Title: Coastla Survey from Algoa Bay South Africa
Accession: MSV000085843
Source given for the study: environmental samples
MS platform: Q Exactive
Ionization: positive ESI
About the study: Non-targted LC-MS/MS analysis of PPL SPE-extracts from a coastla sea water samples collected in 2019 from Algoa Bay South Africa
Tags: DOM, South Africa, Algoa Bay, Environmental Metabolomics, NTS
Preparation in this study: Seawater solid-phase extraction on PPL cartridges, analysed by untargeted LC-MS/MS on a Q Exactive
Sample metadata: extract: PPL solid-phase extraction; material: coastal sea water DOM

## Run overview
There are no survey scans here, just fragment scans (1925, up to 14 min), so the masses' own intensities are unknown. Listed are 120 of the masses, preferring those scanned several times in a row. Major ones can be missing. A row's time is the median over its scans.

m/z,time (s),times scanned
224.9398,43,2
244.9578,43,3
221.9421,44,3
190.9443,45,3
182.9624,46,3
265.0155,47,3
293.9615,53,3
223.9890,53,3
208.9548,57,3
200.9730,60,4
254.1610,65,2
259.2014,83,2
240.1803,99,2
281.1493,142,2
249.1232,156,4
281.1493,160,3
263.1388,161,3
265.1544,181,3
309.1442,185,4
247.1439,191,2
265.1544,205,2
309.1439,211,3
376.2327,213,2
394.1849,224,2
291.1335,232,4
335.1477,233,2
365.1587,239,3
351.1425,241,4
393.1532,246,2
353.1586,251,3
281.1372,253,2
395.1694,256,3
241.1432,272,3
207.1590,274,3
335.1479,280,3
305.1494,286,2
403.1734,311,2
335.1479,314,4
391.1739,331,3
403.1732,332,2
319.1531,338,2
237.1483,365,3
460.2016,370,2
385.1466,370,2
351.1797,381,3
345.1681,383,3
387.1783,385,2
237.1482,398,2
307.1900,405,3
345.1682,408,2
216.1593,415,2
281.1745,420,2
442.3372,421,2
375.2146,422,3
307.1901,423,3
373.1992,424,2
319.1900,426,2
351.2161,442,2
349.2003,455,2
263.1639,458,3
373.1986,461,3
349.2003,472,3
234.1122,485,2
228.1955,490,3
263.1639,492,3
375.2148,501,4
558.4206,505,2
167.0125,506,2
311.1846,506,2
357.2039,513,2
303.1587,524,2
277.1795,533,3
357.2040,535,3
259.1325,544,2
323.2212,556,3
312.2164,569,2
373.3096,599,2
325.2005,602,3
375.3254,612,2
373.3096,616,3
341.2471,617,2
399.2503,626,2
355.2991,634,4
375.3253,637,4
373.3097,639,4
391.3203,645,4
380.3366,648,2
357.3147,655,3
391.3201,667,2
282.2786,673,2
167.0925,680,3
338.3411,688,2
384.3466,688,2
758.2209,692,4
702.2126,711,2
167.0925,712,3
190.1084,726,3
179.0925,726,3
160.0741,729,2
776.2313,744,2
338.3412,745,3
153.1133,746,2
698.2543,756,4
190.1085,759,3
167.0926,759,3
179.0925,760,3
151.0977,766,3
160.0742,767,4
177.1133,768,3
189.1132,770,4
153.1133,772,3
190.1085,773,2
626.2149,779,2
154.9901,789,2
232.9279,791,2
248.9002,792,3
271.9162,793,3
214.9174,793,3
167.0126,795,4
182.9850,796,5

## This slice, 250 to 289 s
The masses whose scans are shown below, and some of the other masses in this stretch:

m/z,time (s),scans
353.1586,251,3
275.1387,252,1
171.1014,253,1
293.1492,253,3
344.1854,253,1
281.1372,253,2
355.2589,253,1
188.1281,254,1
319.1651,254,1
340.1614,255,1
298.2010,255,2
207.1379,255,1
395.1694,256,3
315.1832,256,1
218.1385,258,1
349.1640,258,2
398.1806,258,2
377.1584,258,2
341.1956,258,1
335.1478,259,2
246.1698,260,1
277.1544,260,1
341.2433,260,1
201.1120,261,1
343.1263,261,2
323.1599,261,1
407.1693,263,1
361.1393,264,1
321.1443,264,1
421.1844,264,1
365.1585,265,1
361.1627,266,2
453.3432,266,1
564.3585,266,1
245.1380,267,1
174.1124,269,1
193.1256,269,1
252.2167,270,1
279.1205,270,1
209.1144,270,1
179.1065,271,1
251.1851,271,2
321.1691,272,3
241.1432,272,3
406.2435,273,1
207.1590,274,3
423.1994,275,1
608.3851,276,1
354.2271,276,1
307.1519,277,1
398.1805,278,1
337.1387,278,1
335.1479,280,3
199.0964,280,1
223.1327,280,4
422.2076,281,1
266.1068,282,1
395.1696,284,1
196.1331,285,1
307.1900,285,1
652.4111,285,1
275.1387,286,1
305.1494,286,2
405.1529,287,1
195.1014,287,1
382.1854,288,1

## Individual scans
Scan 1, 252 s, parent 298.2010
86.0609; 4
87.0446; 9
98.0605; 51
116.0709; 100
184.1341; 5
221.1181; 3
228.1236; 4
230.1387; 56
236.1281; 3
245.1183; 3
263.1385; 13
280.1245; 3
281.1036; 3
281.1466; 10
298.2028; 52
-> C16H28NO4+; most likely C16H27NO4 as [M+H]+. No structure assigned. Estimated probability 0.73.
Annotated peaks:
  298.2028 C16H28NO4+ precursor
  230.1387 C11H20NO4+ (C5H8 lost)
  228.1236 C11H18NO4+ (C5H10 lost)
  184.1341 C10H18NO2+
  116.0709 C5H10NO2+
  98.0605 C5H8NO+
  87.0446 C4H7O2+
  86.0609 C4H8NO+

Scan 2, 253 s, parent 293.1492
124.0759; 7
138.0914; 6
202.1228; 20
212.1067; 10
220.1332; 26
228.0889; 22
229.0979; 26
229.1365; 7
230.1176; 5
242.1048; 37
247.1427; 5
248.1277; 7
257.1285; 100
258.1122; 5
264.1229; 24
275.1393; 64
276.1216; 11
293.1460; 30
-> C15H21N2O4+; most likely C15H20N2O4 as [M+H]+. No structure assigned. Estimated probability 0.86.
Annotated peaks:
  275.1393 C15H19N2O3+ (H2O lost)
  264.1229 C14H18NO4+ (CH3N lost)
  258.1122 C15H16NO3+ (H2O + NH3 lost)
  257.1285 C15H17N2O2+ (2 H2O lost)
  248.1277 C14H18NO3+ (CH3NO lost)
  242.1048 C14H14N2O2+•
  230.1176 C14H16NO2+ (CH5NO2 lost)
  229.0979 C13H13N2O2+
  228.0889 C13H12N2O2+•
  220.1332 C13H18NO2+ (C2H3NO2 lost)
  212.1067 C14H14NO+
  202.1228 C13H16NO+ (C2H5NO3 lost)
  138.0914 C8H12NO+
  124.0759 C7H10NO+

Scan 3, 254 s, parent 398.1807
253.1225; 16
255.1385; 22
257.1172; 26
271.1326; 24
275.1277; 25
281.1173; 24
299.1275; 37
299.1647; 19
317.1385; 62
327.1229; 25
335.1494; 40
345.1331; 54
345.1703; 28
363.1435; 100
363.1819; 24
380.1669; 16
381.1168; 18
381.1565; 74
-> C19H28NO8+; most likely C19H24O8 as [M+NH4]+. No structure assigned. Estimated probability 0.97.
Annotated peaks:
  363.1435 C19H23O7+ (H2O + NH3 lost)
  345.1331 C19H21O6+ (2 H2O + NH3 lost)
  335.1494 C18H23O6+ (CH5NO2 lost)
  327.1229 C19H19O5+
  317.1385 C18H21O5+
  299.1275 C18H19O4+
  281.1173 C18H17O3+
  275.1277 C16H19O4+
  271.1326 C17H19O3+
  257.1172 C16H17O3+
  255.1385 C17H19O2+
  253.1225 C17H17O2+

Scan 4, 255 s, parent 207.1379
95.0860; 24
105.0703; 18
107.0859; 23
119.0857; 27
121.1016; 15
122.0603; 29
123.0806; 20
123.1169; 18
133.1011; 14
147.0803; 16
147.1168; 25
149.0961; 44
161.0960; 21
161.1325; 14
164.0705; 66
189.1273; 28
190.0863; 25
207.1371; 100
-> C13H19O2+; most likely C13H18O2 as [M+H]+. No structure assigned. Estimated probability 0.73.
Annotated peaks:
  207.1371 C13H19O2+ precursor
  189.1273 C13H17O+ (H2O lost)
  161.1325 C12H17+ (CH2O2 lost)
  161.0960 C11H13O+ (C2H6O lost)
  149.0961 C10H13O+ (C3H6O lost)
  147.1168 C11H15+ (C2H4O2 lost)
  147.0803 C10H11O+ (C3H8O lost)
  123.1169 C9H15+ (C4H4O2 lost)
  123.0806 C8H11O+ (C5H8O lost)
  119.0857 C9H11+ (C4H8O2 lost)
  107.0859 C8H11+
  105.0703 C8H9+
  95.0860 C7H11+

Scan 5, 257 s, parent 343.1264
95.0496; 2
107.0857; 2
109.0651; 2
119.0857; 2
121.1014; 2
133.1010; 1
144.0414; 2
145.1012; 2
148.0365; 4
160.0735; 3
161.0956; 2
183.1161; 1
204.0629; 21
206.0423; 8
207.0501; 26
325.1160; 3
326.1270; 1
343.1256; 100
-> The ion is C16H20N2NaO5+. Another ion of the same compound would help confirm this. Estimated probability 0.94.
Annotated peaks:
  343.1256 C16H20N2NaO5+ precursor
  325.1160 C16H18N2NaO4+ (H2O lost)
  207.0501 C8H10NNaO4+•
  206.0423 C8H9NNaO4+
  204.0629 C9H11NNaO3+
  161.0956 C11H13O+
  160.0735 C8H11NNaO+
  148.0365 C6H7NNaO2+
  144.0414 C7H7NNaO+
  119.0857 C9H11+
  109.0651 C7H9O+
  107.0857 C8H11+
  95.0496 C6H7O+

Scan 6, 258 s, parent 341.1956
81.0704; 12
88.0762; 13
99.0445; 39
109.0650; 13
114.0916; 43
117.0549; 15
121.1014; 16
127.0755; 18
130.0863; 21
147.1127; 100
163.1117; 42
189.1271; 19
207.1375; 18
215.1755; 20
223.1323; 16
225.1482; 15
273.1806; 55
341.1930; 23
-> Best ion formula, uncertain: C18H29O6+. This spectrum alone may not be enough to confirm it.

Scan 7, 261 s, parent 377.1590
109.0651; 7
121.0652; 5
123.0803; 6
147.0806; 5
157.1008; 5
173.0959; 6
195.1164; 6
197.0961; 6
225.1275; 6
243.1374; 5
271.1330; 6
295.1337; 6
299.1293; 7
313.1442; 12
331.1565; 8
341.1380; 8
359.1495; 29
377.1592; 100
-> The ion is C20H25O7+. Estimated probability 1.00.
Annotated peaks:
  377.1592 C20H25O7+ precursor
  359.1495 C20H23O6+ (H2O lost)
  341.1380 C20H21O5+ (2 H2O lost)
  313.1442 C19H21O4+ (CH2O2 + H2O lost)
  299.1293 C18H19O4+ (C2H6O3 lost)
  295.1337 C19H19O3+
  271.1330 C17H19O3+
  243.1374 C16H19O2+
  225.1275 C16H17O+
  197.0961 C14H13O+
  195.1164 C15H15+
  173.0959 C12H13O+
  157.1008 C12H13+
  147.0806 C10H11O+
  123.0803 C8H11O+
  121.0652 C8H9O+
  109.0651 C7H9O+

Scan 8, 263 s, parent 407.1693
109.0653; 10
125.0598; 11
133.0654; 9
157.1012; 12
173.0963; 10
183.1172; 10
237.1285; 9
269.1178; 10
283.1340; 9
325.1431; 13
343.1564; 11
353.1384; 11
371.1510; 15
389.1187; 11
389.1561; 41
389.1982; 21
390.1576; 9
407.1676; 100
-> Precursor loses 3 H2O to 353.1384. By mass alone: 157.1012 C12H13+, 125.0598 C7H9O2+, 109.0653 C7H9O+.

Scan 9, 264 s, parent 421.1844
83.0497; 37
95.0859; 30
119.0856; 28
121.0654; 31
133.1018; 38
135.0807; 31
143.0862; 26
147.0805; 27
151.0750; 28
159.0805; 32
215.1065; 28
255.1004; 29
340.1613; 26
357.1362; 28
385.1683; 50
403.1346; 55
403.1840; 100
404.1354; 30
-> By mass alone: 143.0862 C11H11+, 121.0654 C8H9O+, 119.0856 C9H11+, 95.0859 C7H11+, 83.0497 C5H7O+.

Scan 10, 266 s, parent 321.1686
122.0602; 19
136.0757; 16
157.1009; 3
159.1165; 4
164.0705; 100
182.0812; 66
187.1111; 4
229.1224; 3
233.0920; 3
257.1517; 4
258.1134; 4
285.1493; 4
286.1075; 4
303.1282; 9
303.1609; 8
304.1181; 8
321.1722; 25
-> The ion is C18H25O5+. A better scan would help confirm this. Some main peaks are unassigned, so the spectrum may be mixed.

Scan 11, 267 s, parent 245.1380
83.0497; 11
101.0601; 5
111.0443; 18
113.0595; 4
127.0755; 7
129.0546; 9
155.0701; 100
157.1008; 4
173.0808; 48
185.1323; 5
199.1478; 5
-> Tentative formulas, best first: C12H21O5+ 0.80. Top candidate: [M+H]+ of C12H20O5. Under C12H21O5+: fragment formulas: 173.0808 C8H13O4+, 155.0701 C8H11O3+, 129.0546 C6H9O3+, 127.0755 C7H11O2+, 111.0443 C6H7O2+, 101.0601 C5H9O2+, 83.0497 C5H7O+.

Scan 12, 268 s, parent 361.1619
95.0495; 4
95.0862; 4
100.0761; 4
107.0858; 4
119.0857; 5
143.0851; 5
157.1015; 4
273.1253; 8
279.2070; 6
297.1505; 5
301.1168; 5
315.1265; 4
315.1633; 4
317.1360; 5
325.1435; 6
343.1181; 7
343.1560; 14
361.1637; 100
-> Best ion formula, uncertain: C18H26NaO6+.

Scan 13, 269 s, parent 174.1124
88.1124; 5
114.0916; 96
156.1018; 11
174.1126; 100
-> C8H16NO3+; most likely C8H15NO3 as [M+H]+. No structure assigned. Estimated probability 0.97.
Chance of each structure for C8H15NO3 [M+H]+:
  3-(3-methylbutylamino)-3-oxopropanoic acid, CC(C)CCNC(=O)CC(=O)O 12%
  3-oxo-3-(pentylamino)propanoic acid, CCCCCNC(=O)CC(=O)O 5%
  other 83%
Annotated peaks:
  174.1126 C8H16NO3+ precursor
  156.1018 C8H14NO2+ (H2O lost)
  114.0916 C6H12NO+ (C2H4O2 lost)
  88.1124 C5H14N+ (C3H2O3 lost)

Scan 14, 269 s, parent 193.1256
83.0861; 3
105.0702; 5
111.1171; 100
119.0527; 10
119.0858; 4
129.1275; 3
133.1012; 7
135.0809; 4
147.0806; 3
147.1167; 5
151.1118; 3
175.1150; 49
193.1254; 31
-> C9H21O2S+; most likely C9H20O2S as [M+H]+. No structure assigned. Estimated probability 0.95.
Chance of each structure for C9H20O2S [M+H]+:
  CCCCCC(O)CC[S+](C)[O-] (in silico) 12%
  other 88%
Annotated peaks:
  193.1254 C9H21O2S+ precursor
  175.1150 C9H19OS+ (H2O lost)
  119.0527 C5H11OS+ (C4H10O lost)
  111.1171 C8H15+

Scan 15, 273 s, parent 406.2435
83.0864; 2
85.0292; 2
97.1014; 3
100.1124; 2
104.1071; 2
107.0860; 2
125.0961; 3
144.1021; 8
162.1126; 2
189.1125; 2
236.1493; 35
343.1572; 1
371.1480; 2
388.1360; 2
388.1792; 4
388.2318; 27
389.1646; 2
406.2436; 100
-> C19H36NO8+; most likely C19H35NO8 as [M+H]+. No structure assigned. Estimated probability 0.93. Class: Fatty Acyls.
Annotated peaks:
  406.2436 C19H36NO8+ precursor
  236.1493 C10H22NO5+
  189.1125 C9H17O4+
  162.1126 C7H16NO3+
  144.1021 C7H14NO2+
  125.0961 C8H13O+
  107.0860 C8H11+
  104.1071 C5H14NO+
  100.1124 C6H14N+
  97.1014 C7H13+
  85.0292 C4H5O2+
  83.0864 C6H11+

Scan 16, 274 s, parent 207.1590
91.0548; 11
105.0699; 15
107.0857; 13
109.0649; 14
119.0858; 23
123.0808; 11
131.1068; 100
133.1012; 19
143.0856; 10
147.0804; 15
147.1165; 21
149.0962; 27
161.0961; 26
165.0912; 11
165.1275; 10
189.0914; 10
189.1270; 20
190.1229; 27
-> C10H23O4+; most likely C10H22O4 as [M+H]+. No structure assigned. Estimated probability 0.97. Class: Organooxygen compounds.
Annotated peaks:
  131.1068 C7H15O2+ (C3H8O2 lost)
  123.0808 C8H11O+
  119.0858 C9H11+
  109.0649 C7H9O+
  107.0857 C8H11+
  105.0699 C8H9+
  91.0548 C7H7+

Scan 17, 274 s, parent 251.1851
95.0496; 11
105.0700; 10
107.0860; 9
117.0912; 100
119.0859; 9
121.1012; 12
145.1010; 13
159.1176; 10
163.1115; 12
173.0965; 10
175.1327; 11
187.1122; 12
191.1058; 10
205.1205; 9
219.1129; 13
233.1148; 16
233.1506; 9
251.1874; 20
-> C12H27O5+; most likely C12H26O5 as [M+H]+. No structure assigned. Estimated probability 0.96. Class: Organooxygen compounds.
Annotated peaks:
  251.1874 C12H27O5+ precursor
  175.1327 C9H19O3+ (C3H8O2 lost)
  163.1115 C11H15O+
  119.0859 C9H11+
  117.0912 C6H13O2+
  107.0860 C8H11+
  105.0700 C8H9+
  95.0496 C6H7O+

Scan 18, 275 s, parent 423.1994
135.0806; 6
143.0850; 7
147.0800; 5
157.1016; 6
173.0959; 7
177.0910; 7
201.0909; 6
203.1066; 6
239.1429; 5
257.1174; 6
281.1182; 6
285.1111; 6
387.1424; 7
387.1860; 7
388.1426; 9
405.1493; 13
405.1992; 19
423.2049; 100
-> By mass alone: 157.1016 C12H13+.

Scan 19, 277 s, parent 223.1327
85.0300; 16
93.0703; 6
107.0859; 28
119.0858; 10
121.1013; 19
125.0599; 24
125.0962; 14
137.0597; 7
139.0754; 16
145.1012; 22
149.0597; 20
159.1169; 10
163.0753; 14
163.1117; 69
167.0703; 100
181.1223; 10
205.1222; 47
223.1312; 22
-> The ion is C13H19O3+. Estimated probability 1.00.
Annotated peaks:
  223.1312 C13H19O3+ precursor
  205.1222 C13H17O2+ (H2O lost)
  181.1223 C11H17O2+ (C2H2O lost)
  167.0703 C9H11O3+ (C4H8 lost)
  163.1117 C11H15O+ (C2H4O2 lost)
  163.0753 C10H11O2+ (C3H8O lost)
  149.0597 C9H9O2+ (C4H10O lost)
  139.0754 C8H11O2+ (C5H8O lost)
  137.0597 C8H9O2+ (C5H10O lost)
  125.0962 C8H13O+ (C5H6O2 lost)
  125.0599 C7H9O2+ (C6H10O lost)
  119.0858 C9H11+
  107.0859 C8H11+
  93.0703 C7H9+

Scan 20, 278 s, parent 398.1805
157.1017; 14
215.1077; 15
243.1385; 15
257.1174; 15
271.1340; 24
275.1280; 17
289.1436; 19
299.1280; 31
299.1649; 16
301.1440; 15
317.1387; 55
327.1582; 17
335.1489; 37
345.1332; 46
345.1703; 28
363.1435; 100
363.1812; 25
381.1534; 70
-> C19H28NO8+; most likely C19H24O8 as [M+NH4]+. No structure assigned. Estimated probability 0.96.
Annotated peaks:
  363.1435 C19H23O7+ (H2O + NH3 lost)
  345.1332 C19H21O6+ (2 H2O + NH3 lost)
  335.1489 C18H23O6+ (CH5NO2 lost)
  317.1387 C18H21O5+
  301.1440 C18H21O4+
  299.1280 C18H19O4+
  289.1436 C17H21O4+
  275.1280 C16H19O4+
  271.1340 C17H19O3+
  257.1174 C16H17O3+
  243.1385 C16H19O2+
  215.1077 C14H15O2+
  157.1017 C12H13+

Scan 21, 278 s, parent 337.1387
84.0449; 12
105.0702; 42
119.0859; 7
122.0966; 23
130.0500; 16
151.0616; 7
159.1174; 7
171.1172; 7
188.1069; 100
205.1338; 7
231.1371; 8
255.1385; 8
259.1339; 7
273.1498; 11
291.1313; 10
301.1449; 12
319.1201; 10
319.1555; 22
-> C16H21N2O6+; most likely C16H20N2O6 as [M+H]+. No structure assigned. Estimated probability 0.95. Class: Carboxylic acids and derivatives.
Chance of each structure for C16H20N2O6 [M+H]+:
  O=C(O)CC(=O)NC(CCC(=O)NCCc1ccccc1)C(=O)O (in silico) 12%
  other 88%
Annotated peaks:
  205.1338 C12H17N2O+
  188.1069 C12H14NO+
  171.1172 C13H15+
  130.0500 C5H8NO3+
  122.0966 C8H12N+
  119.0859 C9H11+
  105.0702 C8H9+
  84.0449 C4H6NO+

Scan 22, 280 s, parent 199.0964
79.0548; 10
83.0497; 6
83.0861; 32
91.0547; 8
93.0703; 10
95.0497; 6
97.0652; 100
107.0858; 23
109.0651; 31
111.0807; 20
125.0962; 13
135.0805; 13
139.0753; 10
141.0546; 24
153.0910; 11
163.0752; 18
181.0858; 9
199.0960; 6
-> C10H15O4+; most likely C10H14O4 as [M+H]+. No structure assigned. Estimated probability 0.97.
Annotated peaks:
  199.0960 C10H15O4+ precursor
  181.0858 C10H13O3+ (H2O lost)
  163.0752 C10H11O2+ (2 H2O lost)
  153.0910 C9H13O2+ (CH2O2 lost)
  141.0546 C7H9O3+ (C3H6O lost)
  139.0753 C8H11O2+ (C2H4O2 lost)
  125.0962 C8H13O+ (C2H2O3 lost)
  111.0807 C7H11O+ (C3H4O3 lost)
  109.0651 C7H9O+ (C3H6O3 lost)
  107.0858 C8H11+ (C2H4O4 lost)
  97.0652 C6H9O+
  95.0497 C6H7O+
  93.0703 C7H9+
  91.0547 C7H7+
  83.0861 C6H11+
  83.0497 C5H7O+
  79.0548 C6H7+

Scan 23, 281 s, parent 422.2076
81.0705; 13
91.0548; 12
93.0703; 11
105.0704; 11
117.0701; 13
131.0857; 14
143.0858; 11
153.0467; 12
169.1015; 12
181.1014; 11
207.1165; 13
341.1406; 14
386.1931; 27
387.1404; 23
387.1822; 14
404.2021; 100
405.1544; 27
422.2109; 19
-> By mass alone: 169.1015 C13H13+, 143.0858 C11H11+, 131.0857 C10H11+, 117.0701 C9H9+, 105.0704 C8H9+, 93.0703 C7H9+, 91.0548 C7H7+, 81.0705 C6H9+.

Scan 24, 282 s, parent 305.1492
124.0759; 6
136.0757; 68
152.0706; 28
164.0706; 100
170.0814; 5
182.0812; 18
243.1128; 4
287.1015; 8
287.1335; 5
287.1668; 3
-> The ion is C16H21N2O4+. Estimated probability 0.99.
Annotated peaks:
  243.1128 C14H15N2O2+ (C2H6O2 lost)
  182.0812 C9H12NO3+
  170.0814 C8H12NO3+
  164.0706 C9H10NO2+
  152.0706 C8H10NO2+
  136.0757 C8H10NO+
  124.0759 C7H10NO+

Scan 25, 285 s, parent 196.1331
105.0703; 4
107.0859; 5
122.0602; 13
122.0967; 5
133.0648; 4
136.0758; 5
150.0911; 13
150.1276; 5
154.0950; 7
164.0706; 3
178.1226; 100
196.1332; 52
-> The ion is C11H18NO2+. Estimated probability 1.00.
Annotated peaks:
  196.1332 C11H18NO2+ precursor
  178.1226 C11H16NO+ (H2O lost)
  150.1276 C10H16N+ (CH2O2 lost)
  150.0911 C9H12NO+ (C2H6O lost)
  136.0758 C8H10NO+ (C3H8O lost)
  133.0648 C9H9O+
  122.0967 C8H12N+ (C3H6O2 lost)
  122.0602 C7H8NO+ (C4H10O lost)
  107.0859 C8H11+ (C3H7NO2 lost)
  105.0703 C8H9+ (C3H9NO2 lost)

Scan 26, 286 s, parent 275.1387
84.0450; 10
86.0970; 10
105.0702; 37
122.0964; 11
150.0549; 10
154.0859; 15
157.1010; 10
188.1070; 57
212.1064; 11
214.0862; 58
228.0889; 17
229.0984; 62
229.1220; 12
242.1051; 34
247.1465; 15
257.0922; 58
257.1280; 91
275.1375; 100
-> Precursor loses H2O to 257.1280, C2H6O to 229.0984. By mass alone: 157.1010 C12H13+, 122.0964 C8H12N+, 105.0702 C8H9+, 86.0970 C5H12N+, 84.0450 C4H6NO+.

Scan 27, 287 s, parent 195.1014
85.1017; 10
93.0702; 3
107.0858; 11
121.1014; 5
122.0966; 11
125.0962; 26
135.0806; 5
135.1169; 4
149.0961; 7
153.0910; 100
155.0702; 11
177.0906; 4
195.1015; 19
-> The ion is C11H15O3+. Estimated probability 1.00.
Annotated peaks:
  195.1015 C11H15O3+ precursor
  155.0702 C8H11O3+ (C3H4 lost)
  153.0910 C9H13O2+ (C2H2O lost)
  149.0961 C10H13O+ (CH2O2 lost)
  125.0962 C8H13O+ (C3H2O2 lost)
  107.0858 C8H11+ (C3H4O3 lost)

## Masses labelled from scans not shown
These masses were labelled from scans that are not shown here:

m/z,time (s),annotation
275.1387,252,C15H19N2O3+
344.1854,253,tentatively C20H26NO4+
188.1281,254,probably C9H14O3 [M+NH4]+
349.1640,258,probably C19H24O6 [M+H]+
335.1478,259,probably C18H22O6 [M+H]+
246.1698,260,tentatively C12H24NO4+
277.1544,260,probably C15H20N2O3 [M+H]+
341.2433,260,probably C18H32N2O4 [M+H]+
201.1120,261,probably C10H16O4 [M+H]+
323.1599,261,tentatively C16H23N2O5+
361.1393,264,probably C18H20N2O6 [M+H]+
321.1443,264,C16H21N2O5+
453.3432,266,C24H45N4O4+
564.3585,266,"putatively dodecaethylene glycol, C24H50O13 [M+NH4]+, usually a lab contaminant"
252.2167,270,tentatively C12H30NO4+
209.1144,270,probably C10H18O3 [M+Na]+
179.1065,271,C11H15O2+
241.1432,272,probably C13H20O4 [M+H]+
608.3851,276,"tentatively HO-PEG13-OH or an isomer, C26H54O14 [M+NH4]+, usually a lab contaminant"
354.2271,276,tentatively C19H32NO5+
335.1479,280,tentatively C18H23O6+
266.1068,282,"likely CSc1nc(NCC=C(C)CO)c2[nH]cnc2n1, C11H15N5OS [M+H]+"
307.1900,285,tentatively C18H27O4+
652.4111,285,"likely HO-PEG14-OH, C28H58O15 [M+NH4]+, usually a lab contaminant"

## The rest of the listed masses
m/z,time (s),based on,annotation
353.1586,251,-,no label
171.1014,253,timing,probably [M+H]+ of the molecule that gives 188.1281 (C9H14O3)
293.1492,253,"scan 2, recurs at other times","probably C15H20N2O4 [M+H]+ (perhaps background, or a peak's tail)"
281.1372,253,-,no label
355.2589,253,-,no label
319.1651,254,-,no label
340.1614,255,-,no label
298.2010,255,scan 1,probably C16H27NO4 [M+H]+
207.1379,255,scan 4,probably C13H18O2 [M+H]+
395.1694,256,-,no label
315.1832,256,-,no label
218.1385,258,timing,probably [M+NH4]+ of the molecule that gives 201.1120 (C10H16O4)
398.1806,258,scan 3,probably C19H24O8 [M+NH4]+
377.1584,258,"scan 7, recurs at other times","C20H25O7+ (perhaps background, or a peak's tail)"
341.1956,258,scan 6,tentatively C18H29O6+
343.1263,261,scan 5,probably C16H20N2NaO5+
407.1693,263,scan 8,no label
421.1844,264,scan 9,no label
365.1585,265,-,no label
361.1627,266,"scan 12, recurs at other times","tentatively C18H26NaO6+ (perhaps background, or a peak's tail)"
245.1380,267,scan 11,no label
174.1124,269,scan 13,probably C8H15NO3 [M+H]+
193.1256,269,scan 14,probably C9H20O2S [M+H]+
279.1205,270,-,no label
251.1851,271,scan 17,probably C12H26O5 [M+H]+
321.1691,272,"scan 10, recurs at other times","probably C18H25O5+ (the spectrum may be mixed) (perhaps background, or a peak's tail)"
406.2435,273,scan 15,probably C19H35NO8 [M+H]+
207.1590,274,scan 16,probably C10H22O4 [M+H]+
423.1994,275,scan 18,no label
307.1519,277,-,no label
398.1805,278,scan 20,probably C19H24O8 [M+NH4]+
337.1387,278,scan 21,probably C16H20N2O6 [M+H]+
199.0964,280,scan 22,probably C10H14O4 [M+H]+
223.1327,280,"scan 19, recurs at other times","C13H19O3+ (perhaps background, or a peak's tail)"
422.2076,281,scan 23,no label
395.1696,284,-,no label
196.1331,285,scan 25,C11H18NO2+
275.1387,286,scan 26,no label
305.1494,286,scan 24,C16H21N2O4+
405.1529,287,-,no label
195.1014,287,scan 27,C11H15O3+
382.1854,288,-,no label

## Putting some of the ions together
- At 254 s, 2 masses probably come from one molecule, C9H14O3: 188.1281 [M+NH4]+ and 171.1014 [M+H]+.
- At 261 s, 2 masses probably come from one molecule, C10H16O4: 201.1120 [M+H]+ and 218.1385 [M+NH4]+.